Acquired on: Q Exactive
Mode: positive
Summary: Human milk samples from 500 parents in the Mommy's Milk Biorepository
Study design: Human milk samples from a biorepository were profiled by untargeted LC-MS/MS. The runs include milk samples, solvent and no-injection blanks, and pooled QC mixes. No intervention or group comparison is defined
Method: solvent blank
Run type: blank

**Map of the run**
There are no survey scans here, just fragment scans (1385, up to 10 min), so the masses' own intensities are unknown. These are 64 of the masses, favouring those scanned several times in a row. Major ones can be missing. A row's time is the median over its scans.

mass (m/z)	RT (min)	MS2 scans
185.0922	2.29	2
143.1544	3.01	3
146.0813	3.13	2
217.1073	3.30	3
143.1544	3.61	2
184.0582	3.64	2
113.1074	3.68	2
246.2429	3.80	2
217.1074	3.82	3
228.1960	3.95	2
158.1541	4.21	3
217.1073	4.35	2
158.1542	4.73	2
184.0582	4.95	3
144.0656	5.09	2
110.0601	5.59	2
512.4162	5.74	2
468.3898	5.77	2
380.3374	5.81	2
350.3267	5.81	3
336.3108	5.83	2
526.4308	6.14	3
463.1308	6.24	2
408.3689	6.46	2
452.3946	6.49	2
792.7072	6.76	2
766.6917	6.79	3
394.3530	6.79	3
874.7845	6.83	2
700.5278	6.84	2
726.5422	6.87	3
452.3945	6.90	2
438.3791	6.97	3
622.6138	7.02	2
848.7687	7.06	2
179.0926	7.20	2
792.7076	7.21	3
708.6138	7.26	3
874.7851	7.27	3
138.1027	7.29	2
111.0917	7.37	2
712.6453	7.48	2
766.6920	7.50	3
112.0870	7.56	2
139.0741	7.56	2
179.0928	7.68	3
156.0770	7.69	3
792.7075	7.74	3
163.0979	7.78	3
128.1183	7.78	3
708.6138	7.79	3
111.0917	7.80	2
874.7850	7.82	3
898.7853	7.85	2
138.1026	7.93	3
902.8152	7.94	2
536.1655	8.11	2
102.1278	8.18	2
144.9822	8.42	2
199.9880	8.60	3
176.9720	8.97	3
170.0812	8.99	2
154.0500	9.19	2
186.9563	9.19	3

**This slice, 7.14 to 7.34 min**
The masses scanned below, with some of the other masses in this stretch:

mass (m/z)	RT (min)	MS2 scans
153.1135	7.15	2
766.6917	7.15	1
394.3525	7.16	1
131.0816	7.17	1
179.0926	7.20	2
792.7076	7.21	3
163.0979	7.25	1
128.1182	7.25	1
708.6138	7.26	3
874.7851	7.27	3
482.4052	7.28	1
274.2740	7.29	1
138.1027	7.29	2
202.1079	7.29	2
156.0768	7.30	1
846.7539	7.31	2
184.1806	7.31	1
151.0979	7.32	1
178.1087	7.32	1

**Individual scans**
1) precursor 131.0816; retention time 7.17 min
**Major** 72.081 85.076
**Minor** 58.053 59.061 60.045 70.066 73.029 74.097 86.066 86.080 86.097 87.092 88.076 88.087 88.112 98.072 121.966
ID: Likely formula C5H10N2O2 ([M+H]+, ion C5H11N2O2+). Class: Carboxylic acids and derivatives.
Structure candidates for C5H10N2O2 [M+H]+, most likely first: 5-methylpyrazolidine-3-carboxylic acid, CC1CC(C(=O)O)NN1, p=7% | O=C(O)C1CCCNN1, p=6% | 2-(1-aminoethylideneamino)propanoic acid, CC(N)=NC(C)C(=O)O, p=3% | something else, p=84%
Assigned peaks: 88.076: C4H10NO+ (loss of HNCO) | 87.092: C4H11N2+ (loss of CO2) | 85.076: C4H9N2+ (loss of CH2O2) | 73.029: C3H5O2+ (loss of C2H6N2) | 72.081: C4H10N+ (loss of CHNO2) | 59.061: C2H7N2+ (loss of C3H4O2)

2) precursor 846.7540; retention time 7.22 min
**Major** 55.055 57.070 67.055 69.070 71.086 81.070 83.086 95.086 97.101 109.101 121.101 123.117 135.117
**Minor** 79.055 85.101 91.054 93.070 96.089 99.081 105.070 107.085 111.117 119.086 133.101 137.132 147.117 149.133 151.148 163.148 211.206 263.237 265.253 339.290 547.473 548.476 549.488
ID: Likely formula C53H96O6 ([M+NH4]+, ion C53H100NO6+). Class: Glycerolipids.
Assigned peaks: 549.488: C35H65O4+ | 547.473: C35H63O4+ | 339.290: C21H39O3+ | 265.253: C18H33O+ | 263.237: C18H31O+ | 211.206: C14H27O+ | 163.148: C12H19+ | 151.148: C11H19+ | 149.133: C11H17+ | 147.117: C11H15+ | 137.132: C10H17+ | 135.117: C10H15+ | 133.101: C10H13+ | 123.117: C9H15+ | 121.101: C9H13+ | 119.086: C9H11+ | 111.117: C8H15+ | 109.101: C8H13+ | 107.085: C8H11+ | 105.070: C8H9+ | 99.081: C6H11O+ | 97.101: C7H13+ | 95.086: C7H11+ | 93.070: C7H9+ | 91.054: C7H7+ | 85.101: C6H13+ | 83.086: C6H11+ | 81.070: C6H9+ | 79.055: C6H7+ | 71.086: C5H11+ | 69.070: C5H9+ | 67.055: C5H7+ | 57.070: C4H9+ | 55.055: C4H7+

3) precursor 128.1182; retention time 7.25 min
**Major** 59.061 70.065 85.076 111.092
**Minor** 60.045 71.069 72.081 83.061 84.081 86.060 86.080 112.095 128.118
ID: Composition C6H14N3+; not identified further.
Structure candidates for C6H13N3 [M+H]+, most likely first: 2-(2-methyl-4,5-dihydroimidazol-1-yl)ethanamine, CC1=NCCN1CCN, p=10% | something else, p=90%
Assigned peaks: 128.118: precursor | 111.092: C6H11N2+ (loss of NH3) | 85.076: C4H9N2+ (loss of C2H5N) | 83.061: C4H7N2+ (loss of C2H7N) | 70.065: C4H8N+ (loss of C2H6N2) | 59.061: C2H7N2+ (loss of C4H7N)

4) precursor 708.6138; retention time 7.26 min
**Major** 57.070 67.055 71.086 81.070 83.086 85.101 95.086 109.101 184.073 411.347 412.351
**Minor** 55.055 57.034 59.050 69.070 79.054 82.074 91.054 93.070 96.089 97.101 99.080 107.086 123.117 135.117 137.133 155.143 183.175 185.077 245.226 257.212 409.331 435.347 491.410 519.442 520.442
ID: triacylglycerol; TG 40:2; C43H78O6; [M+NH4]+.
Assigned peaks: 519.442: C33H59O4+ | 491.410: C31H55O4+ | 435.347: C27H47O4+ | 411.347: C25H47O4+ | 409.331: C25H45O4+ | 257.212: C15H29O3+ | 245.226: C18H29+ | 183.175: C12H23O+ | 155.143: C10H19O+ | 137.133: C10H17+ | 135.117: C10H15+ | 123.117: C9H15+ | 109.101: C8H13+ | 107.086: C8H11+ | 99.080: C6H11O+ | 97.101: C7H13+ | 95.086: C7H11+ | 93.070: C7H9+ | 91.054: C7H7+ | 85.101: C6H13+ | 83.086: C6H11+ | 81.070: C6H9+ | 79.054: C6H7+ | 71.086: C5H11+ | 69.070: C5H9+ | 67.055: C5H7+ | 59.050: C3H7O+ | 57.070: C4H9+ | 57.034: C3H5O+ | 55.055: C4H7+

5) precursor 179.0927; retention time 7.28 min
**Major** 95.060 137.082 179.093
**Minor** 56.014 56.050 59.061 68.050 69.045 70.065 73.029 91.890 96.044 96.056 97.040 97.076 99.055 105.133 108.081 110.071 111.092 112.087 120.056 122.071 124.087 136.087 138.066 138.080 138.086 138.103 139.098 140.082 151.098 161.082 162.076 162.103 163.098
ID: Composition C8H11N4O+; not identified further.
Assigned peaks: 179.093: precursor | 161.082: C8H9N4+ (loss of H2O) | 137.082: C6H9N4+ (loss of C2H2O) | 136.087: C7H10N3+ (loss of HNCO) | 124.087: C6H10N3+ (loss of C2HNO) | 122.071: C6H8N3+ (loss of C2H3NO) | 120.056: C6H6N3+ (loss of C2H5NO) | 111.092: C6H11N2+ (loss of C2N2O) | 110.071: C5H8N3+ (loss of C3H3NO) | 108.081: C7H10N+ (loss of CHN3O) | 99.055: C4H7N2O+ (loss of C4H4N2) | 97.076: C5H9N2+ (loss of C3H2N2O) | 97.040: C4H5N2O+ (loss of C4H6N2) | 96.056: C4H6N3+ (loss of C4H5NO) | 95.060: C5H7N2+ (loss of C3H4N2O) | 70.065: C4H8N+ | 69.045: C3H5N2+ | 68.050: C4H6N+ | 59.061: C2H7N2+ | 56.014: C2H2NO+

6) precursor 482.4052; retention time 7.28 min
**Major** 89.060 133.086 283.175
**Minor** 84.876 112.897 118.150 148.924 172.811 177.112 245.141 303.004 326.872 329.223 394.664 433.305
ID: Likely formula C25H52O7 ([M+NH4]+, ion C25H56NO7+).
Structure candidates for C25H52O7 [M+NH4]+, most likely first: CCCCCCCCCCCCCOCCOCCOCCOCCOCCOCCO, p=50% | something else, p=50%
Assigned peaks: 283.175: C12H27O7+

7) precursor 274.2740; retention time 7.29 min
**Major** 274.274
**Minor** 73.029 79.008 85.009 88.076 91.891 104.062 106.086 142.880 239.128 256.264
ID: Composition C16H36NO2+; not identified further.
Assigned peaks: 274.274: precursor | 256.264: C16H34NO+ (loss of H2O) | 106.086: C4H12NO2+ | 88.076: C4H10NO+ | 73.029: C3H5O2+

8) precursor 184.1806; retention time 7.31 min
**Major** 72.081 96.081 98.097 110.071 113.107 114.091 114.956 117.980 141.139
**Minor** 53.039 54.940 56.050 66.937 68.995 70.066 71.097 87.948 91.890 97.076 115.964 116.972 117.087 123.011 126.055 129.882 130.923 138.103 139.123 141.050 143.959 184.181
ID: Composition C10H22N3+; not identified further.
Assigned peaks: 184.181: precursor | 141.139: C8H17N2+ (loss of C2H5N) | 139.123: C8H15N2+ (loss of C2H7N) | 113.107: C6H13N2+ (loss of C4H9N) | 98.097: C6H12N+ (loss of C4H10N2) | 97.076: C5H9N2+ (loss of C5H13N) | 96.081: C6H10N+ (loss of C4H12N2) | 72.081: C4H10N+ | 70.066: C4H8N+ | 56.050: C3H6N+ | 53.039: C4H5+

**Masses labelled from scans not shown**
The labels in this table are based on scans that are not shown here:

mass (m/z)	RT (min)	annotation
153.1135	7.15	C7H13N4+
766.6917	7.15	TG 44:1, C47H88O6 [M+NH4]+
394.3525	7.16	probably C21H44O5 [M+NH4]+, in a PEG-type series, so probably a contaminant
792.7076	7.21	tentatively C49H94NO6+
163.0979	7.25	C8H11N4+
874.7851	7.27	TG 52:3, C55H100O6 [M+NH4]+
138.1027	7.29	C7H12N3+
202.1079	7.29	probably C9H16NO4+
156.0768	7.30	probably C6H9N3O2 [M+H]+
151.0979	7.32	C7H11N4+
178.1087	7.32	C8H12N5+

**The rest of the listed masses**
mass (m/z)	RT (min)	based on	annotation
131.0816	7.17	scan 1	probably C5H10N2O2 [M+H]+
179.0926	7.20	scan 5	C8H11N4O+
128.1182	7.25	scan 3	C6H14N3+
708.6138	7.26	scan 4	TG 40:2, C43H78O6 [M+NH4]+
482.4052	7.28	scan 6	probably C25H52O7 [M+NH4]+, in a PEG-type series, so probably a contaminant
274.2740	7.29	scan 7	C16H36NO2+
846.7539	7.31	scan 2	probably C53H96O6 [M+NH4]+
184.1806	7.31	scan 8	C10H22N3+